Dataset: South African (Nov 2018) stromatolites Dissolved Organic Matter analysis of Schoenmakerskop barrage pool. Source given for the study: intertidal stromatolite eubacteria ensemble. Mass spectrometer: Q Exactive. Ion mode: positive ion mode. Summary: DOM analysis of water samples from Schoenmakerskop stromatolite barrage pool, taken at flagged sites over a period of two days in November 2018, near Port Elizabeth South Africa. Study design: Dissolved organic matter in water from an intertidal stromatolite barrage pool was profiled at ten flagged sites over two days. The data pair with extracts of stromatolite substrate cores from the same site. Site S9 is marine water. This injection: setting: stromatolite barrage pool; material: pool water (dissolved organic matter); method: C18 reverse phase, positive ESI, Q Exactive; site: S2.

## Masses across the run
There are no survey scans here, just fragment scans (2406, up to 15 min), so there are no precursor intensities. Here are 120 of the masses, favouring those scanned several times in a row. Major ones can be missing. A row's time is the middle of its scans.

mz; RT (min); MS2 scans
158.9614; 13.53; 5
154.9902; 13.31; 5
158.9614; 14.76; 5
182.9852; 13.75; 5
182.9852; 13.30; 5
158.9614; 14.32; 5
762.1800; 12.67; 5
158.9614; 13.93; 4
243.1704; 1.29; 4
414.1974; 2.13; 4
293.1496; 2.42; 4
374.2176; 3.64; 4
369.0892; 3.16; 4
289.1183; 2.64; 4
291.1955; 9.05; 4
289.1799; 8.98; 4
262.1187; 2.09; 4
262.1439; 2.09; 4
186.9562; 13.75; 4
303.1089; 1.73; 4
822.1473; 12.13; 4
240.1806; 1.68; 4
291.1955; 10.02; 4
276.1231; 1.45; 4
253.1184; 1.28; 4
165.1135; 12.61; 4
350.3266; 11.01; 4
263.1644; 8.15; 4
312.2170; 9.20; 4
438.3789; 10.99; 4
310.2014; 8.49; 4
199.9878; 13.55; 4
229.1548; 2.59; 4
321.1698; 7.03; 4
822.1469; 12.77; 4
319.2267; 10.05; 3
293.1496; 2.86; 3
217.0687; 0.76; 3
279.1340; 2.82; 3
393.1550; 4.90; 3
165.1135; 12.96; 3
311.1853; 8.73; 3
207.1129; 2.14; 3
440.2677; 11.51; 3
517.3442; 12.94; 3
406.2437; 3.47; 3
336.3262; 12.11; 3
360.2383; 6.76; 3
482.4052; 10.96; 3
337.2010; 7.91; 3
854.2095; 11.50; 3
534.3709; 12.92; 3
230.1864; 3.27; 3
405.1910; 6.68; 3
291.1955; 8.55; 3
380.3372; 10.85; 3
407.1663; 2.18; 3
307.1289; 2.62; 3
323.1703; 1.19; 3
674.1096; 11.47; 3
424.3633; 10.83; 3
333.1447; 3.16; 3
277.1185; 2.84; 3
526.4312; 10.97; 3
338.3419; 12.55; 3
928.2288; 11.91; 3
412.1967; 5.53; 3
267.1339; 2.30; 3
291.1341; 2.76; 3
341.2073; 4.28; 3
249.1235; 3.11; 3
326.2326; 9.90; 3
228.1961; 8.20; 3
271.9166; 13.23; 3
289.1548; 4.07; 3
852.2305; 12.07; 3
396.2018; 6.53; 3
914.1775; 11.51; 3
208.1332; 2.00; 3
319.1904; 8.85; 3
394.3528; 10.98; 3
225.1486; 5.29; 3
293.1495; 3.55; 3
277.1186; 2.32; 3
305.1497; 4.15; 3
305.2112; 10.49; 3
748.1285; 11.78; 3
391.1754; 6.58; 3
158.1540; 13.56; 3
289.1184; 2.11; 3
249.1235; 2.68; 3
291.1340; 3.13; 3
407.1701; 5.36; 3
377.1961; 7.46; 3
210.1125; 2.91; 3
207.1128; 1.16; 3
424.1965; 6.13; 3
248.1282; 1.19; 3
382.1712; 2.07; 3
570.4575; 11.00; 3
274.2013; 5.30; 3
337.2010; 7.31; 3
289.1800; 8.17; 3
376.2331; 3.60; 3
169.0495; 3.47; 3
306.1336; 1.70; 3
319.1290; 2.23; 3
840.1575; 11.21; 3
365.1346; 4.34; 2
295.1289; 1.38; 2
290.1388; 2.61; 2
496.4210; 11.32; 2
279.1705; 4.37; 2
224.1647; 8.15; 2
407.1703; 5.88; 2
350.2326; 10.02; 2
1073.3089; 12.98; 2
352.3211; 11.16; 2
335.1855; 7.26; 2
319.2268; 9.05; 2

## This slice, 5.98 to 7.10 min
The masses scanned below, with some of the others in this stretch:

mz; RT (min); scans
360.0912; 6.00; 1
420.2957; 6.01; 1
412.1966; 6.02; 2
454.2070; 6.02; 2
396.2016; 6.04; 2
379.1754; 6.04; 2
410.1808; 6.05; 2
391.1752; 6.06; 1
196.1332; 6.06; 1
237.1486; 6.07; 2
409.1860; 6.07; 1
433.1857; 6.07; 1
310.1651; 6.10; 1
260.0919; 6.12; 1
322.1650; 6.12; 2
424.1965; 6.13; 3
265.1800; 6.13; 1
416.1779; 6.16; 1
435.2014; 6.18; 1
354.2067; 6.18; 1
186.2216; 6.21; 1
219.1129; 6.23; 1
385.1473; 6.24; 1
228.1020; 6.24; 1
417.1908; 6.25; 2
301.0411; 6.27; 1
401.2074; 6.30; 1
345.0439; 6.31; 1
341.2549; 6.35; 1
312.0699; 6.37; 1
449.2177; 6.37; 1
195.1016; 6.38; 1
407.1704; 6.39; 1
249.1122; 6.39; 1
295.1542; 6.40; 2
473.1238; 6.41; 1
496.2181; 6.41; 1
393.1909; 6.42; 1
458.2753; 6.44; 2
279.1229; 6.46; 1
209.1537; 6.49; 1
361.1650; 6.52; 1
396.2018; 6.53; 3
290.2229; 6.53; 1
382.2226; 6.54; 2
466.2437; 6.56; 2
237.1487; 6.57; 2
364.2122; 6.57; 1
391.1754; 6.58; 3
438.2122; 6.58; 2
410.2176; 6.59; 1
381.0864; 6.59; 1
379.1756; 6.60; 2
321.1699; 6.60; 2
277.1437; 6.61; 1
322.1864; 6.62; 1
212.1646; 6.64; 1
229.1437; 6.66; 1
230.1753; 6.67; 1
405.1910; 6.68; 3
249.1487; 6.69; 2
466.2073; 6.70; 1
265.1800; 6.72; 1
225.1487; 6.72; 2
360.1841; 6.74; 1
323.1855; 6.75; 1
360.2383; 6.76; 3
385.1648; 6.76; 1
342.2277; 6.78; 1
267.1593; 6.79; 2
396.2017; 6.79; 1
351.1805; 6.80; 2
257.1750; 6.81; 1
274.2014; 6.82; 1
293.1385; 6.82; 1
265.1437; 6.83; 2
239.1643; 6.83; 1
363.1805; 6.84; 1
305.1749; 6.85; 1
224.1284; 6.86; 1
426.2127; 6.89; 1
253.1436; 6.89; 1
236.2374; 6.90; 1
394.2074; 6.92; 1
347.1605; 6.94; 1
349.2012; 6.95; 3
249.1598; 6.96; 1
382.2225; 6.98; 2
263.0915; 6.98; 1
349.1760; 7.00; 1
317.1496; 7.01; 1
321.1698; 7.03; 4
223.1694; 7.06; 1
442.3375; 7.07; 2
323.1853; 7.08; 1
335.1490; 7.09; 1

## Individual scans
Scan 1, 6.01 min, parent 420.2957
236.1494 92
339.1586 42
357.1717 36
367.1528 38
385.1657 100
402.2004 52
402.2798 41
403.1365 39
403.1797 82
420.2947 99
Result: Not annotated.

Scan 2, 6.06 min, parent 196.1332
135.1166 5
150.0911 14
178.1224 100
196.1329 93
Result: Level 3: related to the [M+H]+ ion of Dimetofrine, CNCC(O)c1cc(OC)c(O)c(OC)c1, with -O2 (-31.9898 Da). So [M+H]+ of C11H17NO2. The link is tentative.
Fragment ions:
  196.1329 = precursor
  178.1224 = C11H16NO+ (loss of H2O)
  150.0911 = C9H12NO+ (loss of C2H6O)

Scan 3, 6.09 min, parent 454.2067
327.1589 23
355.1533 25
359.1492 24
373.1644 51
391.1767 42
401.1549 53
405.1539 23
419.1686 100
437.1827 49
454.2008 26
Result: Likely formula C22H28O9 ([M+NH4]+, ion C22H32NO9+). Estimated probability 0.95.
Fragment ions:
  419.1686 = C22H27O8+ (loss of H2O + NH3)
  405.1539 = C21H25O8+
  373.1644 = C21H25O6+
  359.1492 = C20H23O6+
  355.1533 = C21H23O5+
  327.1589 = C20H23O4+

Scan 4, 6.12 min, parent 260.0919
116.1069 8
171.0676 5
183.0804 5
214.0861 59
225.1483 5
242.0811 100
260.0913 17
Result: Likely formula C14H13NO4 ([M+H]+, ion C14H14NO4+). Estimated probability 0.97.
Fragment ions:
  260.0913 = precursor
  242.0811 = C14H12NO3+ (loss of H2O)
  214.0861 = C13H12NO2+ (loss of CH2O2)
  183.0804 = C13H11O+ (loss of CH3NO3)

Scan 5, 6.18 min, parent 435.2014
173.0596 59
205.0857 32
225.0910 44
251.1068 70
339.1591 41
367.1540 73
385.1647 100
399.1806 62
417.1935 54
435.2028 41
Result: Likely formula C23H30O8 ([M+H]+, ion C23H31O8+). Estimated probability 0.87.
Fragment ions:
  435.2028 = precursor
  399.1806 = C23H27O6+ (loss of 2 H2O)
  385.1647 = C22H25O6+
  367.1540 = C22H23O5+
  339.1591 = C21H23O4+
  225.0910 = C15H13O2+
  205.0857 = C12H13O3+
  173.0596 = C11H9O2+

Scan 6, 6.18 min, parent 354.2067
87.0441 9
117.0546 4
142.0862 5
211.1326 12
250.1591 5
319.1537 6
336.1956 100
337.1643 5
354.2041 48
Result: The ion is C22H28NO3+. Estimated probability 1.00.
Fragment ions:
  354.2041 = precursor
  336.1956 = C22H26NO2+ (loss of H2O)
  250.1591 = C18H20N+
  211.1326 = C12H19O3+
  142.0862 = C7H12NO2+
  117.0546 = C5H9O3+
  87.0441 = C4H7O2+

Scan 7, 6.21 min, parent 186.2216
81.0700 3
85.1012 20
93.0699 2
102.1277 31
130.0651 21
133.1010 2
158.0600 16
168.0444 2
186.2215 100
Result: The ion is C12H28N+. Estimated probability 0.99. Likely class: Organonitrogen compounds.
Fragment ions:
  186.2215 = precursor
  102.1277 = C6H16N+ (loss of C6H12)
  85.1012 = C6H13+

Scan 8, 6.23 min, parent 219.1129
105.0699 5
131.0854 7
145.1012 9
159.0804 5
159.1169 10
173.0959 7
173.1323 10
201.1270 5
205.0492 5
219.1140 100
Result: Likely formula C12H14N2O2 ([M+H]+, ion C12H15N2O2+). Estimated probability 0.85.
Fragment ions:
  219.1140 = precursor
  159.0804 = C11H11O+ (loss of CH4N2O)
  145.1012 = C11H13+ (loss of CH2N2O2)
  131.0854 = C10H11+ (loss of C2H4N2O2)
  105.0699 = C8H9+

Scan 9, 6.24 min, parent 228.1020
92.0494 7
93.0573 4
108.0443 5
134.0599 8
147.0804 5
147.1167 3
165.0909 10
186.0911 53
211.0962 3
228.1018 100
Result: The ion is C14H14NO2+. Estimated probability 0.99.
Fragment ions:
  228.1018 = precursor
  186.0911 = C12H12NO+ (loss of C2H2O)
  147.0804 = C10H11O+ (loss of C4H3NO)
  134.0599 = C8H8NO+ (loss of C6H6O)
  108.0443 = C6H6NO+
  92.0494 = C6H6N+

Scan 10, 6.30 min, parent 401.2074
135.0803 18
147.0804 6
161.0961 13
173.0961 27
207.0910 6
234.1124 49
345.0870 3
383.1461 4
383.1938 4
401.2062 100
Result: Ion formula probably C22H29N2O5+. Estimated probability 0.61.
Fragment ions:
  401.2062 = precursor
  234.1124 = C13H16NO3+
  207.0910 = C14H11N2+
  173.0961 = C12H13O+
  161.0961 = C11H13O+
  147.0804 = C10H11O+
  135.0803 = C9H11O+

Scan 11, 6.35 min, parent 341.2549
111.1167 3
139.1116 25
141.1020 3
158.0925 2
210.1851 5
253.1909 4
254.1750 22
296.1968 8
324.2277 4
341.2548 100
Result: Likely formula C17H32N4O3 ([M+H]+, ion C17H33N4O3+). Estimated probability 0.83.
Fragment ions:
  341.2548 = precursor
  324.2277 = C17H30N3O3+ (loss of NH3)
  296.1968 = C15H26N3O3+ (loss of C2H7N)
  254.1750 = C14H24NO3+ (loss of C3H9N3)
  253.1909 = C14H25N2O2+ (loss of C3H8N2O)
  210.1851 = C13H24NO+
  158.0925 = C6H12N3O2+
  141.1020 = C7H13N2O+
  139.1116 = C9H15O+
  111.1167 = C8H15+

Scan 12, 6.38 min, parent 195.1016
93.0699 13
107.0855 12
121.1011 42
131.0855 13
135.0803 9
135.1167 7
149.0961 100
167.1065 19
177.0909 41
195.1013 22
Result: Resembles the [M+H]+ spectrum of Terrecyclic Acid (C=C1C(=O)CC2C3CCC(C(=O)O)C12CC3(C)C, m/z 249.1485); the precursor differs by -C4H6. Formula C11H14O3, [M+H]+. The link is tentative.
Fragment ions:
  195.1013 = precursor
  177.0909 = C11H13O2+ (loss of H2O)
  167.1065 = C10H15O2+ (loss of CO)
  149.0961 = C10H13O+ (loss of CH2O2)
  135.0803 = C9H11O+ (loss of C2H4O2)
  131.0855 = C10H11+ (loss of CH2O2 + H2O)
  121.1011 = C9H13+ (loss of C2H2O3)
  107.0855 = C8H11+ (loss of C3H4O3)
  93.0699 = C7H9+

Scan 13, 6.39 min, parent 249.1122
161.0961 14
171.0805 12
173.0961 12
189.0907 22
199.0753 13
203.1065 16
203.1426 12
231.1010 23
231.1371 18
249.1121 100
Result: The ion is C14H17O4+. Estimated probability 0.99.
Fragment ions:
  249.1121 = precursor
  231.1010 = C14H15O3+ (loss of H2O)
  203.1065 = C13H15O2+ (loss of CH2O2)
  199.0753 = C13H11O2+
  189.0907 = C12H13O2+ (loss of C2H4O2)
  173.0961 = C12H13O+ (loss of C2H4O3)
  171.0805 = C12H11O+ (loss of C2H6O3)
  161.0961 = C11H13O+ (loss of C3H4O3)

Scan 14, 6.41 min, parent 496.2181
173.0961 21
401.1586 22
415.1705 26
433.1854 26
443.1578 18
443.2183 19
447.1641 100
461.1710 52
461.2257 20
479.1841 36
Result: Likely formula C24H30O10 ([M+NH4]+, ion C24H34NO10+). Estimated probability 0.96.
Fragment ions:
  447.1641 = C23H27O9+
  433.1854 = C23H29O8+ (loss of CH5NO2)
  401.1586 = C22H25O7+
  173.0961 = C12H13O+

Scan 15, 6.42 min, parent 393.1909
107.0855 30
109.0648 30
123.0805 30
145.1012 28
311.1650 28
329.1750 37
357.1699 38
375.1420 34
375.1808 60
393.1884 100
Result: Likely formula C21H28O7 ([M+H]+, ion C21H29O7+). Estimated probability 0.87.
Fragment ions:
  393.1884 = precursor
  375.1808 = C21H27O6+ (loss of H2O)
  357.1699 = C21H25O5+ (loss of 2 H2O)
  329.1750 = C20H25O4+ (loss of CH2O2 + H2O)
  311.1650 = C20H23O3+
  145.1012 = C11H13+
  123.0805 = C8H11O+
  109.0648 = C7H9O+
  107.0855 = C8H11+
Possible structures for C21H28O7 [M+H]+ (probability):
  Picrasin G, COC1=C(C)C2(O)CC(=O)OC3CC4C(C)CC(O)C(=O)C4(C)C(C1=O)C32C: 0.06
  Nothospondin, COC1=C(C)C2CC(=O)OC3CC4C(C)C(O)C(O)C(=O)C4(C)C(C1=O)C32C: 0.04
  something else: 0.90

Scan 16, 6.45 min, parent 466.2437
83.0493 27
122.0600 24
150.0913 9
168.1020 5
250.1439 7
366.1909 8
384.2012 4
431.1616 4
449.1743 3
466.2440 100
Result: The ion is C24H36NO8+. Estimated probability 0.92.
Fragment ions:
  466.2440 = precursor
  384.2012 = C19H30NO7+ (loss of C5H6O)
  366.1909 = C19H28NO6+
  250.1439 = C14H20NO3+
  168.1020 = C9H14NO2+
  150.0913 = C9H12NO+
  122.0600 = C7H8NO+
  83.0493 = C5H7O+

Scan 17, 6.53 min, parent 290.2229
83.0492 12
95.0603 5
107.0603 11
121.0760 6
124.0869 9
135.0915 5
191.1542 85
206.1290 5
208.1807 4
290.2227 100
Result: Level 4: C17H27N3O | [M+H]+.
Fragment ions:
  290.2227 = precursor
  208.1807 = C12H22N3+ (loss of C5H6O)
  206.1290 = C11H16N3O+ (loss of C6H12)
  191.1542 = C12H19N2+ (loss of C5H9NO)
  135.0915 = C8H11N2+
  124.0869 = C6H10N3+
  121.0760 = C7H9N2+
  107.0603 = C6H7N2+
  95.0603 = C5H7N2+
  83.0492 = C5H7O+

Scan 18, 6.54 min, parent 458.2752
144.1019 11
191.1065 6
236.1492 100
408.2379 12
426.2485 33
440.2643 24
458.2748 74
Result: The ion is C23H40NO8+. Estimated probability 0.94.
Fragment ions:
  458.2748 = precursor
  440.2643 = C23H38NO7+ (loss of H2O)
  426.2485 = C22H36NO7+ (loss of CH4O)
  408.2379 = C22H34NO6+
  236.1492 = C10H22NO5+
  191.1065 = C12H15O2+
  144.1019 = C7H14NO2+

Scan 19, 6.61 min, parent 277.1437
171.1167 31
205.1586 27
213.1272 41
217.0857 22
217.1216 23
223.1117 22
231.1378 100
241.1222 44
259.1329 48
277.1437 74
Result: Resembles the [M+H]+ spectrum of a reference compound (CC(C(=O)O)=C1CCC2(C)CCC(=O)C(C)C2C1=O, m/z 265.1434); the precursor differs by +C. That gives C16H20O4 ([M+H]+). The formula is firmer than the structure.
Fragment ions:
  277.1437 = precursor
  259.1329 = C16H19O3+ (loss of H2O)
  241.1222 = C16H17O2+ (loss of 2 H2O)
  231.1378 = C15H19O2+ (loss of CH2O2)
  217.1216 = C14H17O2+ (loss of C2H4O2)
  213.1272 = C15H17O+ (loss of CH2O2 + H2O)
  171.1167 = C13H15+

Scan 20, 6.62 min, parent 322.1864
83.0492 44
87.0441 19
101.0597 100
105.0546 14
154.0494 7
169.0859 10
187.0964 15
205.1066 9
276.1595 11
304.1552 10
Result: Likely formula C14H24O7 ([M+NH4]+, ion C14H28NO7+). Estimated probability 0.95.
Fragment ions:
  205.1066 = C9H17O5+
  187.0964 = C9H15O4+
  169.0859 = C9H13O3+
  154.0494 = C7H8NO3+
  105.0546 = C4H9O3+
  101.0597 = C5H9O2+
  87.0441 = C4H7O2+
  83.0492 = C5H7O+

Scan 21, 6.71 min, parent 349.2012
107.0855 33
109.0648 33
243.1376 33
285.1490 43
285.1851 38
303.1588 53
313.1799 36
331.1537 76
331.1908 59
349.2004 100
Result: Likely formula C20H28O5 ([M+H]+, ion C20H29O5+). Estimated probability 0.88.
Fragment ions:
  349.2004 = precursor
  331.1908 = C20H27O4+ (loss of H2O)
  313.1799 = C20H25O3+ (loss of 2 H2O)
  303.1588 = C18H23O4+ (loss of C2H6O)
  285.1851 = C19H25O2+ (loss of CH2O2 + H2O)
  285.1490 = C18H21O3+
  243.1376 = C16H19O2+
  109.0648 = C7H9O+
  107.0855 = C8H11+

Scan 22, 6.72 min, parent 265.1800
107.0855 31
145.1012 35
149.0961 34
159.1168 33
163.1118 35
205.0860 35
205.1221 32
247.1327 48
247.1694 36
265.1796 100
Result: The ion is C16H25O3+. Estimated probability 0.99.
Fragment ions:
  265.1796 = precursor
  247.1694 = C16H23O2+ (loss of H2O)
  205.1221 = C13H17O2+ (loss of C3H8O)
  163.1118 = C11H15O+
  159.1168 = C12H15+
  149.0961 = C10H13O+
  145.1012 = C11H13+
  107.0855 = C8H11+

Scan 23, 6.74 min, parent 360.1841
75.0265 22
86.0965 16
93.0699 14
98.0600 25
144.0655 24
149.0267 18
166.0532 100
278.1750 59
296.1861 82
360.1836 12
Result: The ion is C17H30NO5S+. Estimated probability 0.93.
Fragment ions:
  360.1836 = precursor
  296.1861 = C16H26NO4+ (loss of CH4OS)
  278.1750 = C16H24NO3+
  166.0532 = C5H12NO3S+
  149.0267 = C5H9O3S+
  144.0655 = C6H10NO3+
  98.0600 = C5H8NO+
  93.0699 = C7H9+
  86.0965 = C5H12N+
  75.0265 = C3H7S+
Possible structures for C17H29NO5S [M+H]+ (probability):
  CCC=CCC1C(O)CCC1CC(=O)NC(CCS(C)=O)C(=O)O (in silico): 0.13
  something else: 0.87

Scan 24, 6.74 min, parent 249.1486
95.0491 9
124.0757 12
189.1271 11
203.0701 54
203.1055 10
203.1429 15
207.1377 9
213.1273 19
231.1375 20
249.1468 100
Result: Mass differences fit H2O to 231.1375, 2 H2O to 213.1273, CH2O2 to 203.1429, C2H4O2 to 189.1271. Low-mass fragments fit 95.0491 C6H7O+.

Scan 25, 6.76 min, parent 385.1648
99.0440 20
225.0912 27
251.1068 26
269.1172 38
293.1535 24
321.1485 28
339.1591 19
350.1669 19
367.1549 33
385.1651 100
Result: The ion is C22H25O6+. Estimated probability 0.98.
Fragment ions:
  385.1651 = precursor
  367.1549 = C22H23O5+ (loss of H2O)
  339.1591 = C21H23O4+ (loss of CH2O2)
  321.1485 = C21H21O3+ (loss of CH2O2 + H2O)
  293.1535 = C20H21O2+ (loss of C2H4O4)
  269.1172 = C17H17O3+
  251.1068 = C17H15O2+
  225.0912 = C15H13O2+
  99.0440 = C5H7O2+

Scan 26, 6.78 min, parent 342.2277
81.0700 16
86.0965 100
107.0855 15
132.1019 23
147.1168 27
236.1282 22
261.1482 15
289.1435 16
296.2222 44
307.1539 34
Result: Likely formula C18H31NO5 ([M+H]+, ion C18H32NO5+). Estimated probability 0.78.
Fragment ions:
  296.2222 = C17H30NO3+ (loss of CH2O2)
  261.1482 = C16H21O3+
  147.1168 = C11H15+
  132.1019 = C6H14NO2+
  107.0855 = C8H11+
  86.0965 = C5H12N+
  81.0700 = C6H9+

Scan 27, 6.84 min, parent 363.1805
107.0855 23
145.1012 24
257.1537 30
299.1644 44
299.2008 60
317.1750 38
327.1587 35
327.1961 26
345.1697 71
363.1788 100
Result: The ion is C20H27O6+. Estimated probability 1.00.
Fragment ions:
  363.1788 = precursor
  345.1697 = C20H25O5+ (loss of H2O)
  327.1587 = C20H23O4+ (loss of 2 H2O)
  317.1750 = C19H25O4+ (loss of CH2O2)
  299.1644 = C19H23O3+ (loss of CH2O2 + H2O)
  257.1537 = C17H21O2+
  145.1012 = C11H13+
  107.0855 = C8H11+

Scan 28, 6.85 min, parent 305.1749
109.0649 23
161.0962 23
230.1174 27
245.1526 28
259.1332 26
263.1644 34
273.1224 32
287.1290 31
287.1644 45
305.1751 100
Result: The ion is C18H25O4+. Estimated probability 1.00.
Fragment ions:
  305.1751 = precursor
  287.1644 = C18H23O3+ (loss of H2O)
  263.1644 = C16H23O3+ (loss of C2H2O)
  259.1332 = C16H19O3+ (loss of C2H6O)
  245.1526 = C16H21O2+ (loss of C2H4O2)
  161.0962 = C11H13O+
  109.0649 = C7H9O+

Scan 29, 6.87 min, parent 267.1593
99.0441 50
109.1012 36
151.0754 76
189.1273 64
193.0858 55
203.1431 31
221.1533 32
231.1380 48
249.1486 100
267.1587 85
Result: The ion is C15H23O4+. Estimated probability 1.00.
Fragment ions:
  267.1587 = precursor
  249.1486 = C15H21O3+ (loss of H2O)
  231.1380 = C15H19O2+ (loss of 2 H2O)
  221.1533 = C14H21O2+ (loss of CH2O2)
  203.1431 = C14H19O+ (loss of CH2O2 + H2O)
  193.0858 = C11H13O3+ (loss of C4H10O)
  189.1273 = C13H17O+ (loss of C2H6O3)
  151.0754 = C9H11O2+
  109.1012 = C8H13+
  99.0441 = C5H7O2+

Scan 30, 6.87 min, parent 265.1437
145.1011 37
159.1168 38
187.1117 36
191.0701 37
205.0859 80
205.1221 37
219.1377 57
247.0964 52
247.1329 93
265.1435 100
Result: The ion is C15H21O4+. Estimated probability 1.00.
Fragment ions:
  265.1435 = precursor
  247.1329 = C15H19O3+ (loss of H2O)
  219.1377 = C14H19O2+ (loss of CH2O2)
  205.1221 = C13H17O2+ (loss of C2H4O2)
  205.0859 = C12H13O3+ (loss of C3H8O)
  191.0701 = C11H11O3+ (loss of C4H10O)
  187.1117 = C13H15O+ (loss of C2H6O3)
  159.1168 = C12H15+
  145.1011 = C11H13+

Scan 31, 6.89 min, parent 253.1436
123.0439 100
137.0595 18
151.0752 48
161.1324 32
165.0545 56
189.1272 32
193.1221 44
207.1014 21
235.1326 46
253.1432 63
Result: Likely formula C14H20O4 ([M+H]+, ion C14H21O4+). Estimated probability 0.78.
Fragment ions:
  253.1432 = precursor
  235.1326 = C14H19O3+ (loss of H2O)
  207.1014 = C12H15O3+ (loss of C2H6O)
  193.1221 = C12H17O2+ (loss of C2H4O2)
  189.1272 = C13H17O+ (loss of CH2O2 + H2O)
  165.0545 = C9H9O3+ (loss of C5H12O)
  161.1324 = C12H17+ (loss of C2H4O4)
  151.0752 = C9H11O2+
  137.0595 = C8H9O2+
  123.0439 = C7H7O2+

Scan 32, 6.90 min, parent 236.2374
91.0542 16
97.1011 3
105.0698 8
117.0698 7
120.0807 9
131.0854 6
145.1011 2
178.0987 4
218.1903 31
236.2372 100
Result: Ion formula probably C16H30N+.

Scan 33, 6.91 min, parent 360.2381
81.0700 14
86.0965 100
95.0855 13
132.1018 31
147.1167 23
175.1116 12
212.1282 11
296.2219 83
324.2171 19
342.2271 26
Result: Likely formula C18H33NO6 ([M+H]+, ion C18H34NO6+). Estimated probability 0.99.
Fragment ions:
  342.2271 = C18H32NO5+ (loss of H2O)
  324.2171 = C18H30NO4+ (loss of 2 H2O)
  296.2219 = C17H30NO3+ (loss of CH2O2 + H2O)
  212.1282 = C11H18NO3+
  175.1116 = C12H15O+
  147.1167 = C11H15+
  132.1018 = C6H14NO2+
  95.0855 = C7H11+
  86.0965 = C5H12N+
  81.0700 = C6H9+

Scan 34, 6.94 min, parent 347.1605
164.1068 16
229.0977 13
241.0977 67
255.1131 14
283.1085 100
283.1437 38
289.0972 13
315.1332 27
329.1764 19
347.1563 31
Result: Likely formula C18H22N2O5 ([M+H]+, ion C18H23N2O5+). Estimated probability 0.89.
Fragment ions:
  347.1563 = precursor
  315.1332 = C17H19N2O4+ (loss of CH4O)
  283.1437 = C17H19N2O2+ (loss of CH2O2 + H2O)
  283.1085 = C16H15N2O3+
  255.1131 = C15H15N2O2+ (loss of C3H8O3)
  241.0977 = C14H13N2O2+
  229.0977 = C13H13N2O2+
  164.1068 = C10H14NO+

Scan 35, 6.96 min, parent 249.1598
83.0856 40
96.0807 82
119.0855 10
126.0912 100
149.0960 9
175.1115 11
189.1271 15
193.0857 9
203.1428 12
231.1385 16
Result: Ion formula probably C14H21N2O2+. Estimated probability 0.65.
Fragment ions:
  189.1271 = C13H17O+ (loss of CH4N2O)
  175.1115 = C12H15O+ (loss of C2H6N2O)
  149.0960 = C10H13O+
  126.0912 = C7H12NO+
  119.0855 = C9H11+
  96.0807 = C6H10N+
  83.0856 = C6H11+

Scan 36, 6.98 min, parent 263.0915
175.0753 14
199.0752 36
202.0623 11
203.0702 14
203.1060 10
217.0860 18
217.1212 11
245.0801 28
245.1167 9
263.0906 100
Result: The ion is C14H15O5+. Estimated probability 1.00.
Fragment ions:
  263.0906 = precursor
  245.0801 = C14H13O4+ (loss of H2O)
  217.0860 = C13H13O3+ (loss of CH2O2)
  203.0702 = C12H11O3+ (loss of C2H4O2)
  202.0623 = C12H10O3+•
  199.0752 = C13H11O2+ (loss of CH2O2 + H2O)
  175.0753 = C11H11O2+ (loss of C3H4O3)

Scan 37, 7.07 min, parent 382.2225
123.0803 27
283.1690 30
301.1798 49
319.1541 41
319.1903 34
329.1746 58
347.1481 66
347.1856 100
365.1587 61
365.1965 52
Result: Likely formula C20H28O6 ([M+NH4]+, ion C20H32NO6+). Estimated probability 0.94.
Fragment ions:
  365.1965 = C20H29O6+ (loss of NH3)
  347.1856 = C20H27O5+ (loss of H2O + NH3)
  329.1746 = C20H25O4+ (loss of 2 H2O + NH3)
  319.1903 = C19H27O4+ (loss of CH5NO2)
  319.1541 = C18H23O5+
  301.1798 = C19H25O3+
  283.1690 = C19H23O2+
  123.0803 = C8H11O+

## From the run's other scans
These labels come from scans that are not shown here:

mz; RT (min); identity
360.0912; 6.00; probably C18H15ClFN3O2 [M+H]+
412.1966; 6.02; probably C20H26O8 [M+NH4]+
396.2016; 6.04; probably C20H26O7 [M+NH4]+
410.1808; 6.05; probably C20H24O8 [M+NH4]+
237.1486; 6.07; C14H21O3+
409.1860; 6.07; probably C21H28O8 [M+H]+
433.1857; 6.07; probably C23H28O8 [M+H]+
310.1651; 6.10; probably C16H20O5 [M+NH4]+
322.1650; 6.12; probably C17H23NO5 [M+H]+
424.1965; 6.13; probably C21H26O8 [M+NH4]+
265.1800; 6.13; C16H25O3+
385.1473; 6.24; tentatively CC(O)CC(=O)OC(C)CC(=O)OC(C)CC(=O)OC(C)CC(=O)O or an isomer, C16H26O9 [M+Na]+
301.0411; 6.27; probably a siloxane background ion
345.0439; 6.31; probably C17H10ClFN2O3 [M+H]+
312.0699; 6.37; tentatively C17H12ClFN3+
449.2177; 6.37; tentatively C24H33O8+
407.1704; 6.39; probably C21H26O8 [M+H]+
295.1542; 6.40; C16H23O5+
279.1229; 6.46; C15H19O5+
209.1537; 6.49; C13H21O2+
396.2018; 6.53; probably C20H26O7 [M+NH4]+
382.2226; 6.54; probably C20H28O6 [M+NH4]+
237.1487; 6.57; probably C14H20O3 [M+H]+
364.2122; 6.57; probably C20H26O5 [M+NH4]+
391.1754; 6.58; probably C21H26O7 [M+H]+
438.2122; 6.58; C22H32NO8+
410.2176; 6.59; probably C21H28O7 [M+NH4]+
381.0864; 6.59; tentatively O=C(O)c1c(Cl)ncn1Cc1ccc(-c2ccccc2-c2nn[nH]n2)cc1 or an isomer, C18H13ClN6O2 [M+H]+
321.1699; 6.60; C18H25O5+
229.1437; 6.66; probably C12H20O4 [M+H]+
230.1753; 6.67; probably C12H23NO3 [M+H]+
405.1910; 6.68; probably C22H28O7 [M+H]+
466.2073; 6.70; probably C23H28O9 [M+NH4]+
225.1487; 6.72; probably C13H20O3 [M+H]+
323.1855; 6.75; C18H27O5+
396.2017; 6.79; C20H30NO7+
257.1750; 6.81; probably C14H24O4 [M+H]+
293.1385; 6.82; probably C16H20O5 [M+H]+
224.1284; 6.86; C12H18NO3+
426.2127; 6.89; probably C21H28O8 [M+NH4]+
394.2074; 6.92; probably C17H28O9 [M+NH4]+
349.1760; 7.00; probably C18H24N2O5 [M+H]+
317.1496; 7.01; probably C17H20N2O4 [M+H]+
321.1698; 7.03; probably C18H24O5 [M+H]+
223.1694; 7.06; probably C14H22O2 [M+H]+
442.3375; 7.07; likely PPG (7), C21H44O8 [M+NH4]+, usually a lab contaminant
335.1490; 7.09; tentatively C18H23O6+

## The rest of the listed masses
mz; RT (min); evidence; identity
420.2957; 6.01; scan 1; unknown
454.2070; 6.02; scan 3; probably C22H28O9 [M+NH4]+
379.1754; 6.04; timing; probably [M+H]+ of the molecule that gives 396.2016 (C20H26O7)
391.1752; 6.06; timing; probably [M+H-H2O]+ of the molecule that gives 409.1860 (C21H28O8)
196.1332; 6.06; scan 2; probably C11H17NO2 [M+H]+
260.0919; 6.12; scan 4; probably C14H13NO4 [M+H]+
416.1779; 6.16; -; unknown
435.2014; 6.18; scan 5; probably C23H30O8 [M+H]+
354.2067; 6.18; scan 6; C22H28NO3+
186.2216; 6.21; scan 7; C12H28N+
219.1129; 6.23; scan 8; probably C12H14N2O2 [M+H]+
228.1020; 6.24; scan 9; C14H14NO2+
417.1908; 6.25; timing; probably [M+H-H2O]+ of the molecule that gives 435.2014 (C23H30O8)
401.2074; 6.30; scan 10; tentatively C22H29N2O5+
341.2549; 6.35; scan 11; probably C17H32N4O3 [M+H]+
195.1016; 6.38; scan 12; probably C11H14O3 [M+H]+
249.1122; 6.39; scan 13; C14H17O4+
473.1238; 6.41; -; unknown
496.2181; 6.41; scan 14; probably C24H30O10 [M+NH4]+
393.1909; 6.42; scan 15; probably C21H28O7 [M+H]+
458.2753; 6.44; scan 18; C23H40NO8+
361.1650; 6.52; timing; probably [M+H-H2O]+ of the molecule that gives 396.2018 (C20H26O7)
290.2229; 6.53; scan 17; probably C17H27N3O [M+H]+
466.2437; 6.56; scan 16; C24H36NO8+
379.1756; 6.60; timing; probably [M+H]+ of the molecule that gives 396.2018 (C20H26O7)
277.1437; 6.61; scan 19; probably C16H20O4 [M+H]+
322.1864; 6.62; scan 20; probably C14H24O7 [M+NH4]+
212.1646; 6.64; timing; probably [M+H-H2O]+ of the molecule that gives 230.1753 (C12H23NO3)
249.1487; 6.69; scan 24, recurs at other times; unknown (perhaps background, or a peak's tail)
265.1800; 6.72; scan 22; C16H25O3+
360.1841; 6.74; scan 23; C17H30NO5S+
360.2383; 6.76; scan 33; probably C18H33NO6 [M+H]+
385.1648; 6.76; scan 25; C22H25O6+
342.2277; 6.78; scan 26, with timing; probably [M+H-H2O]+ of the molecule that gives 360.2383 (C18H33NO6)
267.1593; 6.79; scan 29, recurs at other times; C15H23O4+ (perhaps background, or a peak's tail)
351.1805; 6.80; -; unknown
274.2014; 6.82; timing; probably [M+NH4]+ of the molecule that gives 257.1750 (C14H24O4)
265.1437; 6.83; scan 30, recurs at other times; C15H21O4+ (perhaps background, or a peak's tail)
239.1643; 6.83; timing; probably [M+H-H2O]+ of the molecule that gives 257.1750 (C14H24O4)
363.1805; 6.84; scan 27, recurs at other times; C20H27O6+ (perhaps background, or a peak's tail)
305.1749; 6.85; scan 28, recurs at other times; C18H25O4+ (perhaps background, or a peak's tail)
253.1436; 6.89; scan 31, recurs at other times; probably C14H20O4 [M+H]+ (perhaps background, or a peak's tail)
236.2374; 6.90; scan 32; tentatively C16H30N+
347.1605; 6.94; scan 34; probably C18H22N2O5 [M+H]+
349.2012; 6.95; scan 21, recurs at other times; probably C20H28O5 [M+H]+ (perhaps background, or a peak's tail)
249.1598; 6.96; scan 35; tentatively C14H21N2O2+
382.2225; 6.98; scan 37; probably C20H28O6 [M+NH4]+
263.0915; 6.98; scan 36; C14H15O5+
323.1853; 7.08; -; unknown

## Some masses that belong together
- At 6.04 min, 2 masses probably come from one molecule, C20H26O7: 396.2016 [M+NH4]+ and 379.1754 [M+H]+.
- At 6.07 min, 2 masses probably come from one molecule, C21H28O8: 409.1860 [M+H]+ and 391.1752 [M+H-H2O]+.
- At 6.18 min, 2 masses probably come from one molecule, C23H30O8: 435.2014 [M+H]+ and 417.1908 [M+H-H2O]+.
- At 6.53 min, 3 masses probably come from one molecule, C20H26O7: 396.2018 [M+NH4]+, 379.1756 [M+H]+ and 361.1650 [M+H-H2O]+.
- At 6.67 min, 2 masses probably come from one molecule, C12H23NO3: 230.1753 [M+H]+ and 212.1646 [M+H-H2O]+.
- At 6.76 min, 2 masses probably come from one molecule, C18H33NO6: 360.2383 [M+H]+ and 342.2277 [M+H-H2O]+.
- At 6.81 min, 3 masses probably come from one molecule, C14H24O4: 257.1750 [M+H]+, 274.2014 [M+NH4]+ and 239.1643 [M+H-H2O]+.